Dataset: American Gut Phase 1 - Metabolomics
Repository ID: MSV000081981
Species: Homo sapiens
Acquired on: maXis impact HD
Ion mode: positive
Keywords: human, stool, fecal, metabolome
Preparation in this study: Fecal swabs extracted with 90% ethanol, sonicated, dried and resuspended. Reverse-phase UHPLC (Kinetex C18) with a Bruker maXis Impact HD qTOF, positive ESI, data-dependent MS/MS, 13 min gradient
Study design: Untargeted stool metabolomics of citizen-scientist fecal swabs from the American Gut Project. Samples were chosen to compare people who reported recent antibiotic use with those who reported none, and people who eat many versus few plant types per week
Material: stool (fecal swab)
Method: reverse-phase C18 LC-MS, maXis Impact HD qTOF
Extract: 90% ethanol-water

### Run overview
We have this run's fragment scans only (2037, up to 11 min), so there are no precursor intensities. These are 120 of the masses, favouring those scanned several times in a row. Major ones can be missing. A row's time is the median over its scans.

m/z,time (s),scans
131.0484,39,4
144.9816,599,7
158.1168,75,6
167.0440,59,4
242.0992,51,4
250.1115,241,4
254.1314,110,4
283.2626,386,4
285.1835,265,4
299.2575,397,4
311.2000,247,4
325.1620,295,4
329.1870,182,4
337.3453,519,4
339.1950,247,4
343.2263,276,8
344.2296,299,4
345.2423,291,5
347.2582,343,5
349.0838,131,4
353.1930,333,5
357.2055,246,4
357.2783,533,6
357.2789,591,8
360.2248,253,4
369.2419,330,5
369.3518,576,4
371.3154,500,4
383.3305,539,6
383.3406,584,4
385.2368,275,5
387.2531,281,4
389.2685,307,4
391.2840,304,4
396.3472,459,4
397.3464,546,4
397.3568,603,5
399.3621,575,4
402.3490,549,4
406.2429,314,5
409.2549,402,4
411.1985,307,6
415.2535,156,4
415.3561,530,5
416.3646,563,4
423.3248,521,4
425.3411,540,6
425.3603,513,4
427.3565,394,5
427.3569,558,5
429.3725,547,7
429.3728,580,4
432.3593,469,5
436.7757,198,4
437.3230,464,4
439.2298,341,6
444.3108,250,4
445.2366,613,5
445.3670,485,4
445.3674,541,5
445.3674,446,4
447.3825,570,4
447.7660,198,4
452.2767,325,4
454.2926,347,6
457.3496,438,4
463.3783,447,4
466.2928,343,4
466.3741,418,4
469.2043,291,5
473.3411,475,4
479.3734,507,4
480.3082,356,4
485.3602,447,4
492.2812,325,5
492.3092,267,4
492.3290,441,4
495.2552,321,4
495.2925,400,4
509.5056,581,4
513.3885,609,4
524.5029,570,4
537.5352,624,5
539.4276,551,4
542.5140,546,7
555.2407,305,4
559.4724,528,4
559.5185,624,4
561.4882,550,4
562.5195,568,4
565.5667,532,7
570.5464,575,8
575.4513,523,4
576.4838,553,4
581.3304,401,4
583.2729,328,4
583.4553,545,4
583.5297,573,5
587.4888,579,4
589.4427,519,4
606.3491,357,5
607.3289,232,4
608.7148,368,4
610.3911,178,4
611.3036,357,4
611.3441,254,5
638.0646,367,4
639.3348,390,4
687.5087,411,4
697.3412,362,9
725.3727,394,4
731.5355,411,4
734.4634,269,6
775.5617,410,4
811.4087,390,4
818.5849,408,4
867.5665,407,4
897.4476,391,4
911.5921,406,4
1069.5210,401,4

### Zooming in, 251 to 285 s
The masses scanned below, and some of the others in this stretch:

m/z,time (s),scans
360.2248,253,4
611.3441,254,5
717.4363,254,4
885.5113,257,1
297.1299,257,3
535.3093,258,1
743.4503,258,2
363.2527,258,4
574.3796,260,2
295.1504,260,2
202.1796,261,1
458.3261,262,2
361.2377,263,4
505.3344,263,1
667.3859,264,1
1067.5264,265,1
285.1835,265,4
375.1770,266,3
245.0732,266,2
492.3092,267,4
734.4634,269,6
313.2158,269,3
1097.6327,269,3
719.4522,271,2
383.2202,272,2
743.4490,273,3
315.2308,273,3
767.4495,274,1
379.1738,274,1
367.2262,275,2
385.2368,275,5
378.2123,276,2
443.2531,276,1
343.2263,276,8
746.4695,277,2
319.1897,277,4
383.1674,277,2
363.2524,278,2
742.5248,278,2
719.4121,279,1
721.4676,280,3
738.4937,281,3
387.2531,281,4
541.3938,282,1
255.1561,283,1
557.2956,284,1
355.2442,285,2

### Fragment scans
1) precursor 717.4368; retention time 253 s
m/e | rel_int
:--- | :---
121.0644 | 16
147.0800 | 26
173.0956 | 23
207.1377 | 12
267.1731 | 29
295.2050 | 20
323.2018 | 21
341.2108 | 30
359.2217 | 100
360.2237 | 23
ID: Ion formula probably C44H61O8+.
Peak formulas, by exact mass: 121.0644 C8H9O+ | 147.0800 C10H11O+ | 173.0956 C12H13O+ | 207.1377 C13H19O2+ | 267.1731 C19H23O+ | 295.2050 C21H27O+ | 341.2108 C22H29O3+ | 359.2217 C22H31O4+

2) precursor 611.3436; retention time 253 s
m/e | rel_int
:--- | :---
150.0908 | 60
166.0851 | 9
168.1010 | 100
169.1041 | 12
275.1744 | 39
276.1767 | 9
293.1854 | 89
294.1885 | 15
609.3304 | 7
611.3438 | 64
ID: Likely formula C33H46N4O7 ([M+H]+, ion C33H47N4O7+). Likely class: Tetrapyrroles and derivatives.
Peak formulas, by exact mass: 150.0908 C9H12NO+ | 166.0851 C9H12NO2+ | 168.1010 C9H14NO2+ | 275.1744 C16H23N2O2+ | 293.1854 C16H25N2O3+ | 611.3438 C33H47N4O7+ (precursor)

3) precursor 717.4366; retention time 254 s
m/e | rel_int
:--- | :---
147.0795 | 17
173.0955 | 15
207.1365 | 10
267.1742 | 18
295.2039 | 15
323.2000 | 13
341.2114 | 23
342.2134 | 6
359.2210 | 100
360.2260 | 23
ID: Ion formula probably C44H61O8+.
Peak formulas, by exact mass: 147.0795 C10H11O+ | 173.0955 C12H13O+ | 207.1365 C13H19O2+ | 267.1742 C19H23O+ | 295.2039 C21H27O+ | 323.2000 C22H27O2+ | 341.2114 C22H29O3+ | 359.2210 C22H31O4+

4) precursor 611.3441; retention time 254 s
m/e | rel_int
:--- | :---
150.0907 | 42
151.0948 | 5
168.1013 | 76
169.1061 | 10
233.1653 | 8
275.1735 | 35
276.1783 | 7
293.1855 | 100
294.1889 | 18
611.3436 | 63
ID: Likely formula C33H46N4O7 ([M+H]+, ion C33H47N4O7+). Likely class: Tetrapyrroles and derivatives. This scan alone may not settle the call.
Peak formulas, by exact mass: 150.0907 C9H12NO+ | 168.1013 C9H14NO2+ | 275.1735 C16H23N2O2+ | 293.1855 C16H25N2O3+ | 611.3436 C33H47N4O7+ (precursor)

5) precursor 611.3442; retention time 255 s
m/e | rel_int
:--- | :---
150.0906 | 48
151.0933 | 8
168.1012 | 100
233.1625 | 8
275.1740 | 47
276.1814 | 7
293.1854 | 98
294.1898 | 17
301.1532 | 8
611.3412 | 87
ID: Likely formula C33H46N4O7 ([M+H]+, ion C33H47N4O7+). This scan alone may not settle the call.
Peak formulas, by exact mass: 150.0906 C9H12NO+ | 168.1012 C9H14NO2+ | 233.1625 C14H21N2O+ | 275.1740 C16H23N2O2+ | 293.1854 C16H25N2O3+ | 301.1532 C17H21N2O3+ | 611.3412 C33H47N4O7+ (precursor)

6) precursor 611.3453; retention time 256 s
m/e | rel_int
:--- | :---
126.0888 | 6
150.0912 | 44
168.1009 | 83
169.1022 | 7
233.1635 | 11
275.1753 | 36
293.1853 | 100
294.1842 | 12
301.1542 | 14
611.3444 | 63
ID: Likely formula C33H46N4O7 ([M+H]+, ion C33H47N4O7+). Likely class: Tetrapyrroles and derivatives.
Peak formulas, by exact mass: 150.0912 C9H12NO+ | 168.1009 C9H14NO2+ | 233.1635 C14H21N2O+ | 275.1753 C16H23N2O2+ | 293.1853 C16H25N2O3+ | 294.1842 C20H24NO+ | 301.1542 C17H21N2O3+ | 611.3444 C33H47N4O7+ (precursor)

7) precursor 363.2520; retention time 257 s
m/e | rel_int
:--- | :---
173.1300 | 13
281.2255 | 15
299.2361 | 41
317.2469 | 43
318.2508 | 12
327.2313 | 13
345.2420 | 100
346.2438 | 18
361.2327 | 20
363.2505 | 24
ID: Likely formula C22H34O4 ([M+H]+, ion C22H35O4+).
Peak formulas, by exact mass: 281.2255 C21H29+ | 299.2361 C21H31O+ loss of CH2O2 + H2O | 317.2469 C21H33O2+ loss of CH2O2 | 327.2313 C22H31O2+ loss of 2 H2O | 345.2420 C22H33O3+ loss of H2O | 363.2505 C22H35O4+ (precursor)

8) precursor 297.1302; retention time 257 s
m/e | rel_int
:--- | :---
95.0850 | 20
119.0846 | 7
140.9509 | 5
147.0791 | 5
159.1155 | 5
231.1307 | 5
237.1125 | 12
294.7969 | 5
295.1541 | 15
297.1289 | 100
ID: The ion is C13H22NaO6+. This scan alone may not settle the call.

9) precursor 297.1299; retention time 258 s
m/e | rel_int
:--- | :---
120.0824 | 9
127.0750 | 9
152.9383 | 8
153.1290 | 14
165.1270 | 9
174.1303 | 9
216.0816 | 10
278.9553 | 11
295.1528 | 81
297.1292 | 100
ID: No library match. No formula scored well. Fragments with one fitting formula: 165.1270 C11H17O+, 127.0750 C7H11O2+.

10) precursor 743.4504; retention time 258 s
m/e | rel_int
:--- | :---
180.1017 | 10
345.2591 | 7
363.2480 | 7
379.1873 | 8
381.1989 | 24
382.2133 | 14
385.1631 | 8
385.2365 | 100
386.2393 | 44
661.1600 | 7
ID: Likely formula C22H32O4 ([2M+Na]+, ion C44H64NaO8+). Likely class: Steroids and steroid derivatives. This ion alone may not settle the call.
Peak formulas, by exact mass: 363.2480 C20H36NaO4+ | 382.2133 C24H30O4+• | 385.1631 C22H25O6+ | 385.2365 C24H33O4+

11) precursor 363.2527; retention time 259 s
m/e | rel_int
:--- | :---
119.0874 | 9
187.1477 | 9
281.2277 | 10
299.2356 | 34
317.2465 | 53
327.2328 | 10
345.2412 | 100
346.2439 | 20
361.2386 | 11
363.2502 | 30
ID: The ion is C22H35O4+. This scan alone may not settle the call.
Peak formulas, by exact mass: 187.1477 C14H19+ | 299.2356 C21H31O+ loss of CH2O2 + H2O | 317.2465 C21H33O2+ loss of CH2O2 | 345.2412 C22H33O3+ loss of H2O | 363.2502 C22H35O4+ (precursor)

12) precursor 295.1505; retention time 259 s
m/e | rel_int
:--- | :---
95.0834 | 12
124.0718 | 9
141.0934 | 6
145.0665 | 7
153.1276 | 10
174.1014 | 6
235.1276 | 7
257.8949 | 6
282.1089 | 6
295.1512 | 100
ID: Ion formula probably C14H24NaO5+. This scan alone may not settle the call.

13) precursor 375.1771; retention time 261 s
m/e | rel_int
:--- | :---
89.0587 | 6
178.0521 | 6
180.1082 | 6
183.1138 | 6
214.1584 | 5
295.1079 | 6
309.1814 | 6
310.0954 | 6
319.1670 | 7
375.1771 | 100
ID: Ion formula probably C19H28NaO6+.

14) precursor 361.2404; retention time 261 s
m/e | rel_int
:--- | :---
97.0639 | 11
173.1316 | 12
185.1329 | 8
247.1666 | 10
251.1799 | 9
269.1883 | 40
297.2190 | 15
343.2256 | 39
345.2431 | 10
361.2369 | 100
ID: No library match. No formula scored well. Fragments with one fitting formula: 173.1316 C13H17+.

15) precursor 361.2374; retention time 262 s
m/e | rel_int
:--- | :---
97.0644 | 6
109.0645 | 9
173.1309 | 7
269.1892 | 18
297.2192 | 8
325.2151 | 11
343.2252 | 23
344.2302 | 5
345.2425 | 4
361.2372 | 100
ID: The ion is C22H33O4+. Likely class: Steroids and steroid derivatives.
Peak formulas, by exact mass: 97.0644 C6H9O+ | 109.0645 C7H9O+ | 173.1309 C13H17+ | 269.1892 C19H25O+ loss of C3H8O3 | 297.2192 C21H29O+ loss of CH2O2 + H2O | 325.2151 C22H29O2+ loss of 2 H2O | 343.2252 C22H31O3+ loss of H2O | 361.2372 C22H33O4+ (precursor)

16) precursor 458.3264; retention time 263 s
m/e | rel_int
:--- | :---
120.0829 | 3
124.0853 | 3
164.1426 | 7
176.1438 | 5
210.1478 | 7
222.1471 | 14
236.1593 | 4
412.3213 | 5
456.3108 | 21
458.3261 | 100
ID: Ion formula probably C28H44NO4+.

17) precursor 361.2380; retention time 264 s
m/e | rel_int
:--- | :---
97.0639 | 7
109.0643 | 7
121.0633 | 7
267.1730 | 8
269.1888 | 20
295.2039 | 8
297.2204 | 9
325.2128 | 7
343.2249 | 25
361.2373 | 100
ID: The ion is C22H33O4+. Likely class: Steroids and steroid derivatives.
Peak formulas, by exact mass: 97.0639 C6H9O+ | 109.0643 C7H9O+ | 267.1730 C19H23O+ | 269.1888 C19H25O+ loss of C3H8O3 | 295.2039 C21H27O+ | 297.2204 C21H29O+ loss of CH2O2 + H2O | 325.2128 C22H29O2+ loss of 2 H2O | 343.2249 C22H31O3+ loss of H2O | 361.2373 C22H33O4+ (precursor)

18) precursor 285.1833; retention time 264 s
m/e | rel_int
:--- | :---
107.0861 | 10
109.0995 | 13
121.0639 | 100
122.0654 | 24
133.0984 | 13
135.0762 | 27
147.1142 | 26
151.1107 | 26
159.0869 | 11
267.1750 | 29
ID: The ion is C19H25O2+. This scan alone may not settle the call.

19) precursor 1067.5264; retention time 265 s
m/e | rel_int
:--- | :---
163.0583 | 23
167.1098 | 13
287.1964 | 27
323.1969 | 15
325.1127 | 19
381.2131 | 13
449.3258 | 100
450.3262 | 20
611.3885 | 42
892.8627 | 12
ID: Likely formula C50H82O24 ([M+H]+, ion C50H83O24+). Likely class: Steroids and steroid derivatives.
Peak formulas, by exact mass: 325.1127 C12H21O10+ | 449.3258 C27H45O5+ | 611.3885 C37H55O7+
Ranked candidates for C50H82O24 [M+H]+: CC1CCC2(OC1)OC1CC3C4CC(O)C5CC(OC6OC(CO)C(OC7OC(CO)C(O)C(OC8OCC(O)C(O)C8O)C7OC7OC(CO)C(O)C(O)C7O)C(O)C6O)C(O)CC5(C)C4CCC3(C)C1C2C, p=38% | CC1CCC2(OC1)OC1C(O)C3C4CCC5CC(C6(OC7OC(CO)C(O)C(O)C7O)OC(CO)C(O)C(OC7OC(CO)C(O)C(O)C7O)C6OC6OCC(O)C(O)C6O)C(O)CC5(C)C4CCC3(C)C1C2C, p=9% | CC1CCC2(OC1)OC1C(O)C3C4CCC5CC(OC6OC(CO)C(OC7OC(CO)C(O)C(OC8OCC(O)C(O)C8O)C7OC7OC(CO)C(O)C(O)C7O)C(O)C6O)C(O)CC5(C)C4CCC3(C)C1C2C, p=6% | CC1CCC2(OC1)OC1CC3C4CC(O)C5CC(OC6OC(CO)C(OC7OC(CO)C(OC8OCC(O)C(O)C8O)C(O)C7OC7OC(CO)C(O)C(O)C7O)C(O)C6O)C(O)CC5(C)C4CCC3(C)C1C2C, p=5% | CC1CCC2(OC1)OC1CC3C4CC(O)C5CC(OC6OC(CO)C(OC7OC(CO)C(O)C(O)C7OC7OC(CO)C(O)C(OC8OCC(O)C(O)C8O)C7O)C(O)C6O)C(O)CC5(C)C4CCC3(C)C1C2C, p=4% | none of these, p=38%

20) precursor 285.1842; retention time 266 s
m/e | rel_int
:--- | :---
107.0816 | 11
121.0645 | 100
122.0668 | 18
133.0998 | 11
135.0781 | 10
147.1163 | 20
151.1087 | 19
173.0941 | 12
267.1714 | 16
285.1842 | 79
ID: Tentatively Androsta-1,4-Dien-3,17-Dione, CC12C=CC(=O)C=C1CCC1C2CCC2(C)C(=O)CCC12 (C19H24O2, [M+H]+). This scan alone may not settle the call.
Peak formulas, by exact mass: 121.0645 C8H9O+ | 133.0998 C10H13+ | 147.1163 C11H15+ | 285.1842 C19H25O2+ (precursor)
Ranked candidates: Androsta-1,4-Dien-3,17-Dione, CC12C=CC(=O)C=C1CCC1C2CCC2(C)C(=O)CCC12 as [M+H]+, p=54% | CC12C=CC(=O)C=C1CCC1C2CCC2(C)C(O)CCC12O as [M+H-H2O]+, p=8% | CC12CCC3C(CCC4=CC(=O)C=CC43C)C1CC(=O)C2 as [M+H]+, p=5% | none of these, p=33%

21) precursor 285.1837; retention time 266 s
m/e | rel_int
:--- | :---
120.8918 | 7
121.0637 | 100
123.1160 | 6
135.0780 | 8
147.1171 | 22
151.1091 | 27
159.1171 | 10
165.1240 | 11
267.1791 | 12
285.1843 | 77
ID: Tentatively Androsta-1,4-Dien-3,17-Dione, CC12C=CC(=O)C=C1CCC1C2CCC2(C)C(=O)CCC12 (C19H24O2, [M+H]+). This scan alone may not settle the call.
Peak formulas, by exact mass: 121.0637 C8H9O+ | 123.1160 C9H15+ | 147.1171 C11H15+ | 159.1171 C12H15+ | 285.1843 C19H25O2+ (precursor)
Ranked candidates: Androsta-1,4-Dien-3,17-Dione, CC12C=CC(=O)C=C1CCC1C2CCC2(C)C(=O)CCC12 as [M+H]+, p=54% | CC12C=CC(=O)C=C1CCC1C2CCC2(C)C(O)CCC12O as [M+H-H2O]+, p=8% | CC12CCC3C(CCC4=CC(=O)C=CC43C)C1CC(=O)C2 as [M+H]+, p=5% | none of these, p=33%

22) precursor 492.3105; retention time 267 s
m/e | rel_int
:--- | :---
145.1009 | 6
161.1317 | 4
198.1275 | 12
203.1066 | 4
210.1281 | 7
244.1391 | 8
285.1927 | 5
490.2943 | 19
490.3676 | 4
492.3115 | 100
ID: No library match. No formula scored well. Fragments with one fitting formula: 161.1317 C12H17+, 145.1009 C11H13+.

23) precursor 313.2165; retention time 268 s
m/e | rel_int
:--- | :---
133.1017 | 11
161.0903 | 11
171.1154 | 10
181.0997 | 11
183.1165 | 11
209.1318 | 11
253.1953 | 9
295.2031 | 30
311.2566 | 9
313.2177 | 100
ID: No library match. Tentative formulas, best first: C21H29O2+ 0.91. If C21H29O2+: assigned product ions: 295.2031 C21H27O+, 253.1953 C19H25+, 209.1318 C16H17+, 183.1165 C14H15+, 181.0997 C14H13+, 171.1154 C13H15+. Precursor loses C2H4O2 to 253.1953.

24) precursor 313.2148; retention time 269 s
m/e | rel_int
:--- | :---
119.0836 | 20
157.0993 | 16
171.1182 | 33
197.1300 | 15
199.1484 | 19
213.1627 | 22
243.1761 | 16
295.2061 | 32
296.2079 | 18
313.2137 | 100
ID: The ion is C21H29O2+. This scan alone may not settle the call.

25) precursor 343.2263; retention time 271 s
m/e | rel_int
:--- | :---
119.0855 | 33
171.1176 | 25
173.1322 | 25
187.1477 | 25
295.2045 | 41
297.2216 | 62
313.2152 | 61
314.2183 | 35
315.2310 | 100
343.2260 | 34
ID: The ion is C22H31O3+.
Peak formulas, by exact mass: 119.0855 C9H11+ | 173.1322 C13H17+ | 187.1477 C14H19+ | 295.2045 C21H27O+ loss of CH4O2 | 297.2216 C21H29O+ loss of CH2O2 | 313.2152 C21H29O2+ loss of CH2O | 315.2310 C21H31O2+ loss of CO | 343.2260 C22H31O3+ (precursor)

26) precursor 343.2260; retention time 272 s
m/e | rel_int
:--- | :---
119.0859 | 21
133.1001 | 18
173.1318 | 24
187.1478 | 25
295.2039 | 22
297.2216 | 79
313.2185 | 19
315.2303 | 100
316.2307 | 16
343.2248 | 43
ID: The ion is C22H31O3+.
Peak formulas, by exact mass: 119.0859 C9H11+ | 133.1001 C10H13+ | 173.1318 C13H17+ | 187.1478 C14H19+ | 295.2039 C21H27O+ loss of CH4O2 | 297.2216 C21H29O+ loss of CH2O2 | 315.2303 C21H31O2+ loss of CO | 343.2248 C22H31O3+ (precursor)

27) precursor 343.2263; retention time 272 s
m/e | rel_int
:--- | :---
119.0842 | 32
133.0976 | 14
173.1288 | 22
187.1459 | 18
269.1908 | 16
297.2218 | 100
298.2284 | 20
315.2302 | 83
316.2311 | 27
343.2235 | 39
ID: The ion is C22H31O3+.
Peak formulas, by exact mass: 119.0842 C9H11+ | 297.2218 C21H29O+ loss of CH2O2 | 298.2284 C21H30O+• | 315.2302 C21H31O2+ loss of CO | 343.2235 C22H31O3+ (precursor)

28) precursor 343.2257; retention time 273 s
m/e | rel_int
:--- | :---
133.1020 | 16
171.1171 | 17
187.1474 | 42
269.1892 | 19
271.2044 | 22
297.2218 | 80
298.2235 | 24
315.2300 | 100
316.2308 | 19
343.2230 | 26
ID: The ion is C22H31O3+.
Peak formulas, by exact mass: 171.1171 C13H15+ | 187.1474 C14H19+ | 269.1892 C19H25O+ loss of C3H6O2 | 271.2044 C19H27O+ loss of C3H4O2 | 297.2218 C21H29O+ loss of CH2O2 | 315.2300 C21H31O2+ loss of CO | 343.2230 C22H31O3+ (precursor)

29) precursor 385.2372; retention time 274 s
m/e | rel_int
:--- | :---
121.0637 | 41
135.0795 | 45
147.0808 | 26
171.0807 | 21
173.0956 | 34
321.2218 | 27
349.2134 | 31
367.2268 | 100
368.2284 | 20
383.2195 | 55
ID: The ion is C24H33O4+.
Peak formulas, by exact mass: 121.0637 C8H9O+ | 135.0795 C9H11O+ | 147.0808 C10H11O+ | 171.0807 C12H11O+ | 173.0956 C12H13O+ | 321.2218 C23H29O+ loss of CH2O2 + H2O | 349.2134 C24H29O2+ loss of 2 H2O | 367.2268 C24H31O3+ loss of H2O

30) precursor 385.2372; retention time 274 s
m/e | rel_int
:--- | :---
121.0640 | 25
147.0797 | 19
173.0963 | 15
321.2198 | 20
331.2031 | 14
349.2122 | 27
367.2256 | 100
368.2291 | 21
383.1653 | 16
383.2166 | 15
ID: The ion is C24H33O4+.
Peak formulas, by exact mass: 121.0640 C8H9O+ | 147.0797 C10H11O+ | 173.0963 C12H13O+ | 321.2198 C23H29O+ loss of CH2O2 + H2O | 331.2031 C24H27O+ loss of 3 H2O | 367.2256 C24H31O3+ loss of H2O

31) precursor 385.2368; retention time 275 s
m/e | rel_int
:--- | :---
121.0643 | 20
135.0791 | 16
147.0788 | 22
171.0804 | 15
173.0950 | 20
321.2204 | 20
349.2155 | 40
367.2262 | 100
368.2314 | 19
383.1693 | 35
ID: Likely formula C24H32O4 ([M+H]+, ion C24H33O4+).
Peak formulas, by exact mass: 121.0643 C8H9O+ | 135.0791 C9H11O+ | 147.0788 C10H11O+ | 171.0804 C12H11O+ | 173.0950 C12H13O+ | 321.2204 C23H29O+ loss of CH2O2 + H2O | 349.2155 C24H29O2+ loss of 2 H2O | 367.2262 C24H31O3+ loss of H2O
Ranked candidates for C24H32O4 [M+H]+: CC(CCC(=O)O)C1CCC2C3CCC4=CC(=O)C=CC4(C)C3CC(=O)C12C, p=29% | CC12C=CC(=O)C=C1CCC1C2CCC2(C)C1C1CCC1C2(O)CCC(=O)O, p=7% | none of these, p=64%

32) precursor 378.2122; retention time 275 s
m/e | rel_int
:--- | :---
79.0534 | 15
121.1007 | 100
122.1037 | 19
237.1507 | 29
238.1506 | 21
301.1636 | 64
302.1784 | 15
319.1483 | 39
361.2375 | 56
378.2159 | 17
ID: Ion formula probably C17H32NO8+.

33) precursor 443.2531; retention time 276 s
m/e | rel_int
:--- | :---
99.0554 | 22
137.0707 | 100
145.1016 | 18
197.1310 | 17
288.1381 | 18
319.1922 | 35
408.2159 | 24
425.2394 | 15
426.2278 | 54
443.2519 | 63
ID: Ion formula probably C25H35N2O5+.
Peak formulas, by exact mass: 99.0554 C4H7N2O+ | 137.0707 C7H9N2O+ | 197.1310 C15H17+ | 319.1922 C22H25NO+• | 408.2159 C25H30NO4+ loss of H2O + NH3 | 425.2394 C25H33N2O4+ loss of H2O | 426.2278 C25H32NO5+ loss of NH3 | 443.2519 C25H35N2O5+ (precursor)

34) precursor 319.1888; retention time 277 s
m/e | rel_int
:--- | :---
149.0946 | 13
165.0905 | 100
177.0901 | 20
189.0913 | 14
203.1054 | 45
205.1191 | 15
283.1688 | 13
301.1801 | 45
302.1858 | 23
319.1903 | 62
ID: Likely formula C19H26O4 ([M+H]+, ion C19H27O4+).
Peak formulas, by exact mass: 149.0946 C10H13O+ | 165.0905 C10H13O2+ | 177.0901 C11H13O2+ | 189.0913 C12H13O2+ | 203.1054 C13H15O2+ | 283.1688 C19H23O2+ loss of 2 H2O | 301.1801 C19H25O3+ loss of H2O | 302.1858 C19H26O3+• | 319.1903 C19H27O4+ (precursor)
Ranked candidates for C19H26O4 [M+H]+: Cc1c(C)c2c(c(C)c1O)C=CC(C)(CCCC(C)C(=O)O)O2 (in silico), p=12% | none of these, p=88%

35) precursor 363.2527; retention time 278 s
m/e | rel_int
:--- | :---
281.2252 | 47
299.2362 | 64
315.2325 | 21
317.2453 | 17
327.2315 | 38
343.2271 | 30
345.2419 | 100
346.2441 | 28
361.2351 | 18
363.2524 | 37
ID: The ion is C22H35O4+.
Peak formulas, by exact mass: 281.2252 C21H29+ | 299.2362 C21H31O+ loss of CH2O2 + H2O | 315.2325 C21H31O2+ loss of CH4O2 | 317.2453 C21H33O2+ loss of CH2O2 | 327.2315 C22H31O2+ loss of 2 H2O | 345.2419 C22H33O3+ loss of H2O | 363.2524 C22H35O4+ (precursor)

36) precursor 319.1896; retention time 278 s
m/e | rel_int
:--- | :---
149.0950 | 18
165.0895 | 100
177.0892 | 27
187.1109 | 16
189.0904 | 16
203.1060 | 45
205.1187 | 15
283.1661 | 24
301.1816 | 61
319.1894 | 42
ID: Likely formula C19H26O4 ([M+H]+, ion C19H27O4+).
Peak formulas, by exact mass: 149.0950 C10H13O+ | 165.0895 C10H13O2+ | 177.0892 C11H13O2+ | 187.1109 C13H15O+ | 189.0904 C12H13O2+ | 203.1060 C13H15O2+ | 319.1894 C19H27O4+ (precursor)

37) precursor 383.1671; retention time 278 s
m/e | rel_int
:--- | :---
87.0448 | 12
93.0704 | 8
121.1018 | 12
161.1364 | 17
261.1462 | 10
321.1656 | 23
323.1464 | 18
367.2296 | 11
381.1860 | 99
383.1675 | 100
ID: Ion formula probably C17H28NaO8+. This scan alone may not settle the call.

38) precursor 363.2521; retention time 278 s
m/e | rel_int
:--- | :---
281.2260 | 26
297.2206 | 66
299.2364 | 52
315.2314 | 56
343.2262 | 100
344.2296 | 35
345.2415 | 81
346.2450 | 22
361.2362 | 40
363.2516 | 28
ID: The ion is C22H35O4+.
Peak formulas, by exact mass: 281.2260 C21H29+ | 297.2206 C21H29O+ | 299.2364 C21H31O+ loss of CH2O2 + H2O | 315.2314 C21H31O2+ loss of CH4O2 | 345.2415 C22H33O3+ loss of H2O | 363.2516 C22H35O4+ (precursor)

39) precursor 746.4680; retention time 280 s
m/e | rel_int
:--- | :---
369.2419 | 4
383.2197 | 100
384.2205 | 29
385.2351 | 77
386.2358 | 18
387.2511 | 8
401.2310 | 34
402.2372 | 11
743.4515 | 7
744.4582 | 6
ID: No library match. Tentative formulas, best first: C38H68NO13+ 0.40.

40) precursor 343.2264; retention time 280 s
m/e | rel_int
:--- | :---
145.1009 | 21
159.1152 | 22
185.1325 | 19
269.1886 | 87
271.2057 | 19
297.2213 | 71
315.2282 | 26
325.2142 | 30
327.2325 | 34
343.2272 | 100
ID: The ion is C22H31O3+.
Peak formulas, by exact mass: 145.1009 C11H13+ | 159.1152 C12H15+ | 185.1325 C14H17+ | 269.1886 C19H25O+ loss of C3H6O2 | 271.2057 C19H27O+ loss of C3H4O2 | 297.2213 C21H29O+ loss of CH2O2 | 325.2142 C22H29O2+ loss of H2O | 343.2272 C22H31O3+ (precursor)

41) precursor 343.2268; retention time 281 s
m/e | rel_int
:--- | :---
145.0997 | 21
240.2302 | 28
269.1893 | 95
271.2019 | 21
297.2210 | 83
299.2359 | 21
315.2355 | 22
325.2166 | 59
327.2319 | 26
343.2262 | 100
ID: The ion is C22H31O3+.
Peak formulas, by exact mass: 145.0997 C11H13+ | 269.1893 C19H25O+ loss of C3H6O2 | 297.2210 C21H29O+ loss of CH2O2 | 299.2359 C21H31O+ loss of CO2 | 325.2166 C22H29O2+ loss of H2O | 343.2262 C22H31O3+ (precursor)

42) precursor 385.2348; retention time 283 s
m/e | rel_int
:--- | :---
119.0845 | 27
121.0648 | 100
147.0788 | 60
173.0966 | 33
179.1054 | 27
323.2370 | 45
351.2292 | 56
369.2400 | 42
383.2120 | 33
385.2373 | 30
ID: Ion formula probably C22H34NaO4+.

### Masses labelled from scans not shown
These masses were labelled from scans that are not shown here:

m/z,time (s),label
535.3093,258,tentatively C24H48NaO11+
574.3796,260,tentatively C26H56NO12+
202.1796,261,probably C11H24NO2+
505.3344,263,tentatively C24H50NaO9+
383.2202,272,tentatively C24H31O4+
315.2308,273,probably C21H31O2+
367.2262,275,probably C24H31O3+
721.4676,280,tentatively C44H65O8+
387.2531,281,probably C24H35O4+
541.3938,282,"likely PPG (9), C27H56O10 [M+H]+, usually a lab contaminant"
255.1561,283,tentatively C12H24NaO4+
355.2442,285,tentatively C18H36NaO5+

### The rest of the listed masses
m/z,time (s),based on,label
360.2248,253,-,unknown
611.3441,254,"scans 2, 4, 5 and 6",probably C33H46N4O7 [M+H]+
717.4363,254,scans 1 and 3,tentatively C44H61O8+
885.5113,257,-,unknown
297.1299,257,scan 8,probably C13H22NaO6+
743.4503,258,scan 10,probably C22H32O4 [2M+Na]+
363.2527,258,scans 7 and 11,probably C22H34O4 [M+H]+
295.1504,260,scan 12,tentatively C14H24NaO5+
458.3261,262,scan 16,tentatively C28H44NO4+
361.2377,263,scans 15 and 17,C22H33O4+
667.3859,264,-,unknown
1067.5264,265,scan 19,probably C50H82O24 [M+H]+
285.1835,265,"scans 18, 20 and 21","tentatively Androsta-1,4-Dien-3,17-Dione, C19H24O2 [M+H]+"
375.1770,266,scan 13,tentatively C19H28NaO6+
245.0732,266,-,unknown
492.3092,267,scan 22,unknown
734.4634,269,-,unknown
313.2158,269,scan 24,probably C21H29O2+
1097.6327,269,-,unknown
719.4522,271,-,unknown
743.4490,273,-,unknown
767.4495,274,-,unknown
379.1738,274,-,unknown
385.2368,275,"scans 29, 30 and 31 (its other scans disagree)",probably C24H32O4 [M+H]+
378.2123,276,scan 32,tentatively C17H32NO8+
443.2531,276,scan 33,tentatively C25H35N2O5+
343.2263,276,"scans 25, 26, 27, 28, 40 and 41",C22H31O3+
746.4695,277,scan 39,unknown
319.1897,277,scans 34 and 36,probably C19H26O4 [M+H]+
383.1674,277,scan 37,tentatively C17H28NaO8+
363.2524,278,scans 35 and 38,C22H35O4+
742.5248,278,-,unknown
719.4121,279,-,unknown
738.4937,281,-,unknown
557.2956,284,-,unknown